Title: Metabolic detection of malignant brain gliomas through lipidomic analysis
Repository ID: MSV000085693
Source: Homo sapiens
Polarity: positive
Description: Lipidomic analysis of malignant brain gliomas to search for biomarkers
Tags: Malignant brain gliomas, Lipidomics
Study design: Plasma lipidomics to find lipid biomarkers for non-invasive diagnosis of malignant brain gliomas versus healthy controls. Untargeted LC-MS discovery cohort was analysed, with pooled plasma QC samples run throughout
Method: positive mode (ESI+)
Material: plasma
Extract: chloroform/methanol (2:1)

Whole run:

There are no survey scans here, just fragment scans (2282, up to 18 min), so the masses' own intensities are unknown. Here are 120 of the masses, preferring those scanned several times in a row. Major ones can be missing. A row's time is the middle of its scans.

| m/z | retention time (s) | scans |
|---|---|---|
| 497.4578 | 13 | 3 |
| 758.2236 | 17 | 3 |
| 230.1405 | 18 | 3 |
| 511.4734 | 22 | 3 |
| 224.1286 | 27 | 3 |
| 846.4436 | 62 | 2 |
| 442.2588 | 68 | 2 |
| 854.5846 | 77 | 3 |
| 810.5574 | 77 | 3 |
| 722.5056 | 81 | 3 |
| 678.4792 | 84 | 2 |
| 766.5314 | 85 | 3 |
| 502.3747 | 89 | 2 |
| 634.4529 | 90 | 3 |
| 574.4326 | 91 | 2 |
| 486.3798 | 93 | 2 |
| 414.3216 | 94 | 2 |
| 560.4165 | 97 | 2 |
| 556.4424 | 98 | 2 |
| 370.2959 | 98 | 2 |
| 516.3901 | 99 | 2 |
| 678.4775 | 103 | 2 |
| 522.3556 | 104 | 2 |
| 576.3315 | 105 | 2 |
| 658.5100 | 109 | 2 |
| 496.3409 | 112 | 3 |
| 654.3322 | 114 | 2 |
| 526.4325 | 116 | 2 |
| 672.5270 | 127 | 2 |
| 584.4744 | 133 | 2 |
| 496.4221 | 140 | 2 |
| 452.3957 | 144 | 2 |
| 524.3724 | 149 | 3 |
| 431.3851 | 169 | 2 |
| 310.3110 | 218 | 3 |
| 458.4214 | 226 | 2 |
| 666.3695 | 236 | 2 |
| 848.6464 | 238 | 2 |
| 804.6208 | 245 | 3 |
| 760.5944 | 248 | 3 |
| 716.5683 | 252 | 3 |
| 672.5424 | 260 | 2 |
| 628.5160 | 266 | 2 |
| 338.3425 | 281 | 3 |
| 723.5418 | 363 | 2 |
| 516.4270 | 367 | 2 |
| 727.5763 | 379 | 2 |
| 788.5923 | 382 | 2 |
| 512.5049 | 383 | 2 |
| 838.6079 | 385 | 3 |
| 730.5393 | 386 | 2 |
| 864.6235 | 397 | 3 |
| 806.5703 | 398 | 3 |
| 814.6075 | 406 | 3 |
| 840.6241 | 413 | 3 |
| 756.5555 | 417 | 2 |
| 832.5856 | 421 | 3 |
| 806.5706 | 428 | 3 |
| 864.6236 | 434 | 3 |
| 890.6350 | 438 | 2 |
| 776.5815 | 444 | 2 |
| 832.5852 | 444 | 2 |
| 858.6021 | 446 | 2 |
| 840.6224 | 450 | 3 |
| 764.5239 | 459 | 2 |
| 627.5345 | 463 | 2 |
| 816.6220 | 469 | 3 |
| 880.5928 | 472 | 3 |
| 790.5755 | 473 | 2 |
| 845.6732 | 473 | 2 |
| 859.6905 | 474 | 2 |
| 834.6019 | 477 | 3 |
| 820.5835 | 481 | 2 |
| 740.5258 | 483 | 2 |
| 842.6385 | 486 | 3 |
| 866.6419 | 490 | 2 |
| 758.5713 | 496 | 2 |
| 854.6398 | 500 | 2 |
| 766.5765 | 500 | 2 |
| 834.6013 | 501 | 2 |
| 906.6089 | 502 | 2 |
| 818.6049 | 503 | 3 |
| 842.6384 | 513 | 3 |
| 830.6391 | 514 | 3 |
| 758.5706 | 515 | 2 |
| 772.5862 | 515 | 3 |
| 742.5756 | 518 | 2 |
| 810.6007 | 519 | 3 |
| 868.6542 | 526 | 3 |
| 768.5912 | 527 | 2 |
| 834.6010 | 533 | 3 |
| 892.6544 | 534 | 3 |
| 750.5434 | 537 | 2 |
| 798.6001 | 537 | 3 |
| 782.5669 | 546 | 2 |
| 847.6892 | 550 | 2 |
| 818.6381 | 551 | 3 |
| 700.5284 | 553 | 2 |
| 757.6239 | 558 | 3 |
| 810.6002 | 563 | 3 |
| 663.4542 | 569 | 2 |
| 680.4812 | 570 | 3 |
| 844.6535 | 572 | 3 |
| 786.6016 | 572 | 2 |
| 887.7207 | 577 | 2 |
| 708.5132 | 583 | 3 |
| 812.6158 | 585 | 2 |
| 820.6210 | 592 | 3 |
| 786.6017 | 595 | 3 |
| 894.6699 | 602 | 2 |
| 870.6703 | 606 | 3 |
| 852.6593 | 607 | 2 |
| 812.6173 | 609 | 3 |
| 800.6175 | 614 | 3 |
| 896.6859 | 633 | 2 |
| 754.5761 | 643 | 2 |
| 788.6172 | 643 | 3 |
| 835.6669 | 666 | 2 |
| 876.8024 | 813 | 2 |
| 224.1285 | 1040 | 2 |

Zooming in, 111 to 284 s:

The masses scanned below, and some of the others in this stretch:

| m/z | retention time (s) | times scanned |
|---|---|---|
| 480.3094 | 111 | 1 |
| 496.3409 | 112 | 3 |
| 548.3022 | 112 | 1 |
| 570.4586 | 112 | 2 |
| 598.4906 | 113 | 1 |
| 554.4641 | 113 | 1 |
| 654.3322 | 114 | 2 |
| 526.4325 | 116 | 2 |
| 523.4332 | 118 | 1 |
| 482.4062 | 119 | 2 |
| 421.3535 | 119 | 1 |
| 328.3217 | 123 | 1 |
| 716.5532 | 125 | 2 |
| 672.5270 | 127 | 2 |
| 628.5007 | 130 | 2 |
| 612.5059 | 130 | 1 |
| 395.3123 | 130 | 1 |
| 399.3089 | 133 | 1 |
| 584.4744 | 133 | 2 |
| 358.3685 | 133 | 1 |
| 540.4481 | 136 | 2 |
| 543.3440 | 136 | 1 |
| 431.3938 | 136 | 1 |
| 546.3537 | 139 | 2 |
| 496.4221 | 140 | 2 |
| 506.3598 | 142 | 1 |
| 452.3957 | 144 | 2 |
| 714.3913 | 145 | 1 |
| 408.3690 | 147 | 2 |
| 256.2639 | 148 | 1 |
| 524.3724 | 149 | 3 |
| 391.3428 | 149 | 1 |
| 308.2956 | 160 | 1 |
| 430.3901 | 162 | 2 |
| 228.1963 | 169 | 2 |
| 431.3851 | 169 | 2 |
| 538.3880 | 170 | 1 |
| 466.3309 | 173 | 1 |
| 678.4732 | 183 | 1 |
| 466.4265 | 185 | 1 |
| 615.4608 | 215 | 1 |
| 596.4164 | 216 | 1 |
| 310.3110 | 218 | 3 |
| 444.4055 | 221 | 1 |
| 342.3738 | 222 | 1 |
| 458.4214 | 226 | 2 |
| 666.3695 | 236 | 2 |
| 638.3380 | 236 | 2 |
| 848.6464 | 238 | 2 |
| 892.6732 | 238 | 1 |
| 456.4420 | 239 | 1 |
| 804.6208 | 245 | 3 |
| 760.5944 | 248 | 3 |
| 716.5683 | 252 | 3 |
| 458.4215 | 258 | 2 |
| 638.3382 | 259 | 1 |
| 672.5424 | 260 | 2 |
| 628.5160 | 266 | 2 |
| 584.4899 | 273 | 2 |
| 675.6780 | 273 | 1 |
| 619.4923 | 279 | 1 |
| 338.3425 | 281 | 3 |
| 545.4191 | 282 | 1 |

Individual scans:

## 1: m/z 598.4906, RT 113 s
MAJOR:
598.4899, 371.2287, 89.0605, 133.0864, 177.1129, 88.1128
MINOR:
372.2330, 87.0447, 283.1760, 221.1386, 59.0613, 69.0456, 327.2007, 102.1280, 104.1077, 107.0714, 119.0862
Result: Ion C31H68NO9+, likely [M+NH4]+ of C31H64O9; structure open.
Assigned peaks:
- 371.2287: C16H35O9+
- 598.4899: precursor
Structure candidates for C31H64O9 [M+NH4]+, most likely first:
- CCCCCCCCCCCCCCCOCCOCCOCCOCCOCCOCCOCCOCCO, p=0.26
- CCCCCCCCCCCCCC(C)OCCOCCOCCOCCOCCOCCOCCOCCO (in silico), p=0.05
- CC(C)CCCC(C)CCCC(C)CCOCCOCCOCCOCCOCCOCCOCCOCCO, p=0.04
- other, p=0.65

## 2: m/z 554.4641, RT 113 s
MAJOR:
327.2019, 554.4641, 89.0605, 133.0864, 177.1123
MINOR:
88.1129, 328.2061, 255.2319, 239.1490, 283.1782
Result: Ion C29H64NO8+, likely [M+NH4]+ of C29H60O8; structure open.
Assigned peaks:
- 327.2019: C14H31O8+
- 554.4641: precursor
Structure candidates for C29H60O8 [M+NH4]+, most likely first:
- CCCCCCCCCCCCCCCOCCOCCOCCOCCOCCOCCOCCO, p=0.24
- CCCCCCCCCCCCCC(C)OCCOCCOCCOCCOCCOCCOCCO (in silico), p=0.06
- other, p=0.70

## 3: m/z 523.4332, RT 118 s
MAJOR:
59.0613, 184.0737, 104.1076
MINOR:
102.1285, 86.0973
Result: Best ion formula, uncertain: C27H59N2O7+. Another ion of the same compound would help confirm this.
Assigned peaks:
- 59.0613: C2H7N2+
- 86.0973: C5H12N+
- 102.1285: C6H16N+
- 104.1076: C5H14NO+

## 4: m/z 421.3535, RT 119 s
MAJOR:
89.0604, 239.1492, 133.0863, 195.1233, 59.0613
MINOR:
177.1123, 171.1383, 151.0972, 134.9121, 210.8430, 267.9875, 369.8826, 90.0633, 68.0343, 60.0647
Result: Ion C23H49O6+, likely [M+H]+ of C23H48O6; structure open. Class: Organooxygen compounds.
Assigned peaks:
- 195.1233: C8H19O5+
Structure candidates for C23H48O6 [M+H]+, most likely first:
- 2-[2-[2-[2-(2-tridecoxyethoxy)ethoxy]ethoxy]ethoxy]ethanol, CCCCCCCCCCCCCOCCOCCOCCOCCOCCO, p=0.16
- CCCCCCCCCCCC(C)OCCOCCOCCOCCOCCO (in silico), p=0.08
- other, p=0.76

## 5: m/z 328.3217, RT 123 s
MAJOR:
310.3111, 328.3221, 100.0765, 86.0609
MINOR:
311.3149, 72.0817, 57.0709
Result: Ion C20H42NO2+, likely [M+H]+ of C20H41NO2; structure open.
Assigned peaks:
- 72.0817: C4H10N+
- 86.0609: C4H8NO+
- 100.0765: C5H10NO+
- 310.3111: C20H40NO+ (H2O lost)
- 328.3221: precursor

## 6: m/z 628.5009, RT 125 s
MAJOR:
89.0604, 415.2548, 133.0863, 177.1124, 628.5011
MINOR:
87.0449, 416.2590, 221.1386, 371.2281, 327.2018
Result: Best ion formula, uncertain: C32H70NO10+.
Assigned peaks:
- 87.0449: C4H7O2+
- 89.0604: C4H9O2+
- 133.0863: C6H13O3+
- 177.1124: C8H17O4+
- 415.2548: C18H39O10+
- 628.5011: precursor
Structure candidates for C32H66O10 [M+NH4]+, most likely first:
- CCCCCCCCCCCCCCOCCOCCOCCOCCOCCOCCOCCOCCOCCO, p=0.44
- other, p=0.56

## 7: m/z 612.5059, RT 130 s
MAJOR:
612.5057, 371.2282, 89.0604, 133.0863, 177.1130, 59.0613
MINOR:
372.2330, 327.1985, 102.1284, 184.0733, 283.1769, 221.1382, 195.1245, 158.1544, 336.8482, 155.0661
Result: Ion C32H70NO9+, likely [M+NH4]+ of C32H66O9; structure open.
Assigned peaks:
- 158.1544: C9H20NO+
- 195.1245: C8H19O5+
- 283.1769: C12H27O7+
- 371.2282: C16H35O9+
- 612.5057: precursor
Structure candidates for C32H66O9 [M+NH4]+, most likely first:
- CCCCCCCCCCCCCCCCOCCOCCOCCOCCOCCOCCOCCOCCO, p=0.49
- CCCCCCCCCCCCCCC(C)OCCOCCOCCOCCOCCOCCOCCOCCO (in silico), p=0.03
- other, p=0.48

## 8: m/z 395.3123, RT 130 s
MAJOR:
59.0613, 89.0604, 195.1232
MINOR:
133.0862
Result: Ion formula C19H43N2O6+; adduct and structure open. Another ion of the same compound would help confirm this.
Assigned peaks:
- 59.0613: C2H7N2+
- 89.0604: C4H9O2+
- 133.0862: C6H13O3+
- 195.1232: C8H19O5+

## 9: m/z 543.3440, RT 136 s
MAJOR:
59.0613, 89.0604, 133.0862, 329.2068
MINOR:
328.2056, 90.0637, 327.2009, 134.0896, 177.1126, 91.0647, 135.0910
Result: Best ion formula, uncertain: C27H53NaO7P+. Another ion of the same compound would help confirm this. Some main peaks are unassigned, so the spectrum may be mixed.

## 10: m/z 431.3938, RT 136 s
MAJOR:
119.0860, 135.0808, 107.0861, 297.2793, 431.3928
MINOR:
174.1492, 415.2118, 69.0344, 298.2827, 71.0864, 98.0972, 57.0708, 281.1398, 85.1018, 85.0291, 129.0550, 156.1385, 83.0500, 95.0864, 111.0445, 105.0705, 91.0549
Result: Low-mass fragments fit 119.0860 C9H11+, 107.0861 C8H11+, 71.0864 C5H11+, 69.0344 C4H5O+.

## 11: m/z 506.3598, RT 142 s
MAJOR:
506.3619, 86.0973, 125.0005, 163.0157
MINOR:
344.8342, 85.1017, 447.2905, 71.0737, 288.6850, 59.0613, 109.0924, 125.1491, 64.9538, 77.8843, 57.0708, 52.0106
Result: Ion formula C26H53NO6P+; adduct and structure open. Class: Glycerophospholipids.
Assigned peaks:
- 57.0708: C4H9+
- 85.1017: C6H13+
- 86.0973: C5H12N+
- 125.0005: C2H6O4P+
- 163.0157: C5H8O4P+
- 447.2905: C23H44O6P+ (C3H9N lost)
- 506.3619: precursor

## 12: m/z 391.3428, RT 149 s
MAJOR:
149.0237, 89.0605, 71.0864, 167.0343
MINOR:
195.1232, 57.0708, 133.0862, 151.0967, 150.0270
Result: Best ion formula, uncertain: C22H47O5+.

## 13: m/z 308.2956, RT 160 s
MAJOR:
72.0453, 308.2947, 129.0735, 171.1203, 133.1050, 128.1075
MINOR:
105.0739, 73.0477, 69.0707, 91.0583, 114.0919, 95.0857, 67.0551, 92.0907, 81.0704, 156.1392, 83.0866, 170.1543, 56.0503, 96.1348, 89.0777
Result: Low-mass fragments fit 156.1392 C9H18NO+, 128.1075 C7H14NO+, 114.0919 C6H12NO+, 95.0857 C7H11+, 83.0866 C6H11+, 81.0704 C6H9+, 72.0453 C3H6NO+, 69.0707 C5H9+, 67.0551 C5H7+, 56.0503 C3H6N+.

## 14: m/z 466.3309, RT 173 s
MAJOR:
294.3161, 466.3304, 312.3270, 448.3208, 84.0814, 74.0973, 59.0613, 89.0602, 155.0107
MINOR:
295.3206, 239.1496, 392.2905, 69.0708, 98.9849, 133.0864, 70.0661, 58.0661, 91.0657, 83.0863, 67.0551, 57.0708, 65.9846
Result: Ion C23H49NO6P+, likely [M+H]+ of C23H48NO6P; structure open. Class: Glycerophospholipids.
Assigned peaks:
- 69.0708: C5H9+
- 74.0973: C4H12N+
- 84.0814: C5H10N+
- 155.0107: C3H8O5P+
- 294.3161: C20H40N+
- 312.3270: C20H42NO+
- 448.3208: C23H47NO5P+ (H2O lost)
- 466.3304: precursor

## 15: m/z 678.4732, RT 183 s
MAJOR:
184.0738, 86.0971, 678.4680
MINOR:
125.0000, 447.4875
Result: Ion C35H69NO9P+, likely [M+H]+ of C35H68NO9P; structure open. Class: Glycerophospholipids.
Assigned peaks:
- 86.0971: C5H12N+
- 125.0000: C2H6O4P+
- 184.0738: C5H15NO4P+
- 678.4680: precursor

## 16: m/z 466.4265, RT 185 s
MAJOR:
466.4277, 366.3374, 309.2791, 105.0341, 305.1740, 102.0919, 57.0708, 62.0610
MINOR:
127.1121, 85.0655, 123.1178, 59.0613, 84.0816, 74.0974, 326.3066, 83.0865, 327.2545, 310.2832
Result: Low-mass fragments fit 123.1178 C9H15+, 102.0919 C5H12NO+, 85.0655 C5H9O+, 84.0816 C5H10N+, 83.0865 C6H11+, 74.0974 C4H12N+, 62.0610 C2H8NO+, 59.0613 C2H7N2+, 57.0708 C4H9+.

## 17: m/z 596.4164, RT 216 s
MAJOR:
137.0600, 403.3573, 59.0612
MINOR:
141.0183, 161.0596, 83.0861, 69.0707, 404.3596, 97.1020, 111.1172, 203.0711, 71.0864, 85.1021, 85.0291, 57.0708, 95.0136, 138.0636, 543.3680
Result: Ion C33H58NO8+, likely [M+NH4]+ of C33H54O8; structure open.
Assigned peaks:
- 57.0708: C4H9+
- 69.0707: C5H9+
- 71.0864: C5H11+
- 83.0861: C6H11+
- 85.0291: C4H5O2+
- 85.1021: C6H13+
- 95.0136: C5H3O2+
- 97.1020: C7H13+
- 111.1172: C8H15+
- 137.0600: C8H9O2+
- 141.0183: C6H5O4+
- 203.0711: C12H11O3+

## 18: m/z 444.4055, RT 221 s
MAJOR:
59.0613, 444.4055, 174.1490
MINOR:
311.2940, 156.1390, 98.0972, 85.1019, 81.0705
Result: Low-mass fragments fit 156.1390 C9H18NO+, 59.0613 C2H7N2+.

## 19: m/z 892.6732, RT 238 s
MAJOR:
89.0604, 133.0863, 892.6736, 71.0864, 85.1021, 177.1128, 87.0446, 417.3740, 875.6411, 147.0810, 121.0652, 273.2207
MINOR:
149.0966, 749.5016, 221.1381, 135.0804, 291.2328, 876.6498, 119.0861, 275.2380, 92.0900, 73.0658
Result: Ion C48H94NO13+, likely [M+NH4]+ of C48H90O13; structure open.
Assigned peaks:
- 71.0864: C5H11+
- 85.1021: C6H13+
- 87.0446: C4H7O2+
- 119.0861: C9H11+
- 121.0652: C8H9O+
- 135.0804: C9H11O+
- 147.0810: C10H11O+
- 149.0966: C10H13O+
- 275.2380: C19H31O+
- 291.2328: C19H31O2+
- 417.3740: C28H49O2+
- 892.6736: precursor

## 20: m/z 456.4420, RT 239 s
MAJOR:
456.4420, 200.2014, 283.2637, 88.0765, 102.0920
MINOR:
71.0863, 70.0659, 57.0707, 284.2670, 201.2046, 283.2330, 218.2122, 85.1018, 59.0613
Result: Best ion formula, uncertain: C28H58NO3+.
Assigned peaks:
- 57.0707: C4H9+
- 71.0863: C5H11+
- 200.2014: C12H26NO+
- 283.2637: C18H35O2+
- 456.4420: precursor

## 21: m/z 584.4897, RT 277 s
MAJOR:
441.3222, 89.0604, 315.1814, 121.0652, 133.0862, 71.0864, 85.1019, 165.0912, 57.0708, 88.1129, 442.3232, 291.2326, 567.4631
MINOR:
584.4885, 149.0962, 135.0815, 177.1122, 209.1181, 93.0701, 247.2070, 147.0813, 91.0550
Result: Ion C34H66NO6+, likely [M+NH4]+ of C34H62O6; structure open.
Assigned peaks:
- 57.0708: C4H9+
- 71.0864: C5H11+
- 85.1019: C6H13+
- 121.0652: C8H9O+
- 149.0962: C10H13O+
- 165.0912: C10H13O2+
- 291.2326: C19H31O2+
- 315.1814: C16H27O6+
- 441.3222: C25H45O6+
- 567.4631: C34H63O6+ (NH3 lost)
- 584.4885: precursor

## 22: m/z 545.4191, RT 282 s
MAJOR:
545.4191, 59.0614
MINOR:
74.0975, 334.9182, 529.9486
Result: Ion formula C32H58NaO5+; adduct and structure open. Another ion of the same compound would help confirm this.

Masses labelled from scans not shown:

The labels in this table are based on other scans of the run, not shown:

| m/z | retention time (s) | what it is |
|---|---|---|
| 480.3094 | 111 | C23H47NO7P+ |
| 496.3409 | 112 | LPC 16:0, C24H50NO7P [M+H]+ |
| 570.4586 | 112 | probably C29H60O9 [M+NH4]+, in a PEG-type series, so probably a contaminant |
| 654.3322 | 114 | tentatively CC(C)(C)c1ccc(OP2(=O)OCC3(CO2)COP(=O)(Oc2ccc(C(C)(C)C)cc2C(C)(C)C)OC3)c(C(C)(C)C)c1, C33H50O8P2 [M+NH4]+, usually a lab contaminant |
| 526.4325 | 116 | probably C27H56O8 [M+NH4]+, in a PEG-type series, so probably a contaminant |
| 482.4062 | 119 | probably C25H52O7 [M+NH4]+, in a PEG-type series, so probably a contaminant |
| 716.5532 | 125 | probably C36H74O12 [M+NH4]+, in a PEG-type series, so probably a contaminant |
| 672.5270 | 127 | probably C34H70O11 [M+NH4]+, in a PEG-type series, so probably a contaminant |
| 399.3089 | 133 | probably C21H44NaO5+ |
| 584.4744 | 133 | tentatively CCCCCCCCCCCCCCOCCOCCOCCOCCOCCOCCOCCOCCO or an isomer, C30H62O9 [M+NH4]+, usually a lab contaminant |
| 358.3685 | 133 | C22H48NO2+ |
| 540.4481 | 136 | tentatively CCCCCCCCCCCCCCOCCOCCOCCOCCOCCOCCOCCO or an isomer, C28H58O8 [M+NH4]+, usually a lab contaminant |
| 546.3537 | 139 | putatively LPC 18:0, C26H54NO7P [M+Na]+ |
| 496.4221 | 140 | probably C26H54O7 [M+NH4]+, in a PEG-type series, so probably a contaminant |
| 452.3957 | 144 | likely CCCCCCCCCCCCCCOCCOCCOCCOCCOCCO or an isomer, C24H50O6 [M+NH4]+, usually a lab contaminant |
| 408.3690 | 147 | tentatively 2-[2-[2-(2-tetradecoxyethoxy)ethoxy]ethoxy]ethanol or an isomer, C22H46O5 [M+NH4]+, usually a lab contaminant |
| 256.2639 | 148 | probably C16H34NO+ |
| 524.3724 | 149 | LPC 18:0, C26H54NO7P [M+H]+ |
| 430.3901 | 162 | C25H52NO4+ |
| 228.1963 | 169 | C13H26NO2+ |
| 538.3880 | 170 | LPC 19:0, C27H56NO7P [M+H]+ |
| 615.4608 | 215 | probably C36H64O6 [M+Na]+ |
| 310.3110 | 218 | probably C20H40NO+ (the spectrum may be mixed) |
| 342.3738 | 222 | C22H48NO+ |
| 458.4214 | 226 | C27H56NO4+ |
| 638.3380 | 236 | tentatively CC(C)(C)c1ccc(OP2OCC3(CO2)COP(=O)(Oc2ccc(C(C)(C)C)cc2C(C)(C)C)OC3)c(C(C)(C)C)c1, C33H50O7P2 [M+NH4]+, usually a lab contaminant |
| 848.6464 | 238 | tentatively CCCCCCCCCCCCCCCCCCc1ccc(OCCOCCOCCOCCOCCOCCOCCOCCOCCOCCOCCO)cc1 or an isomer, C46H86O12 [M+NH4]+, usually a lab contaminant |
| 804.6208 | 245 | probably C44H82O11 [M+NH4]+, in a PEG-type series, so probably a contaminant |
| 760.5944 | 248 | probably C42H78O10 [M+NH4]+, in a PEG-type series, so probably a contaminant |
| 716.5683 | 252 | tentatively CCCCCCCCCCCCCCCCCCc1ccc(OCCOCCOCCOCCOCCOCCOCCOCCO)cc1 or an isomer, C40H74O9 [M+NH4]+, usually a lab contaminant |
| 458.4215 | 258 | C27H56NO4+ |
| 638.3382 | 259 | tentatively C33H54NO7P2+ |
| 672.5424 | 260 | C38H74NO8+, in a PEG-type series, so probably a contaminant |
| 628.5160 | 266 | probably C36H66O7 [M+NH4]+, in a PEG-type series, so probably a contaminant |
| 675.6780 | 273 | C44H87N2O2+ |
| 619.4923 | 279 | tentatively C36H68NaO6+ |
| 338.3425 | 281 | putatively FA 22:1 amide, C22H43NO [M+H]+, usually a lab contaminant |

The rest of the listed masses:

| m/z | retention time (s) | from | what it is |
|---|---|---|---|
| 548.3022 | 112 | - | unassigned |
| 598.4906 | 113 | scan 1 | probably C31H64O9 [M+NH4]+, in a PEG-type series, so probably a contaminant |
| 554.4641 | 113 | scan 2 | probably C29H60O8 [M+NH4]+, in a PEG-type series, so probably a contaminant |
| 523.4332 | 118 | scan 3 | tentatively C27H59N2O7+ |
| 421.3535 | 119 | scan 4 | probably C23H48O6 [M+H]+ |
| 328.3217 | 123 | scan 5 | probably C20H41NO2 [M+H]+ |
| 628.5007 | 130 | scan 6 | tentatively C32H70NO10+, in a PEG-type series, so probably a contaminant |
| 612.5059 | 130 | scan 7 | probably C32H66O9 [M+NH4]+ |
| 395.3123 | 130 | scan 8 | probably C19H43N2O6+ |
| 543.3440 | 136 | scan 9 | tentatively C27H53NaO7P+ (the spectrum may be mixed) |
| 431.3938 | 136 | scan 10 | unassigned |
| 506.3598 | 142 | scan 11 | C26H53NO6P+ |
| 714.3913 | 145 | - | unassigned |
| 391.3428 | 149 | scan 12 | tentatively C22H47O5+ |
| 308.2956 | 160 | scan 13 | unassigned |
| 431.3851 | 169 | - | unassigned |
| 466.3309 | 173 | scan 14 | probably C23H48NO6P [M+H]+ |
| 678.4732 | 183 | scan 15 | probably C35H68NO9P [M+H]+ |
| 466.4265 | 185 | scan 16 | unassigned |
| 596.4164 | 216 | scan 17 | probably C33H54O8 [M+NH4]+ |
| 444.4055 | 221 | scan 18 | unassigned |
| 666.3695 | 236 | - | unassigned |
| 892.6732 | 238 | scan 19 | probably C48H90O13 [M+NH4]+, in a PEG-type series, so probably a contaminant |
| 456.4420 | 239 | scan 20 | tentatively C28H58NO3+ |
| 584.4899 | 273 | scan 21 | probably C34H62O6 [M+NH4]+, in a PEG-type series, so probably a contaminant |
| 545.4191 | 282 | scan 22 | probably C32H58NaO5+ |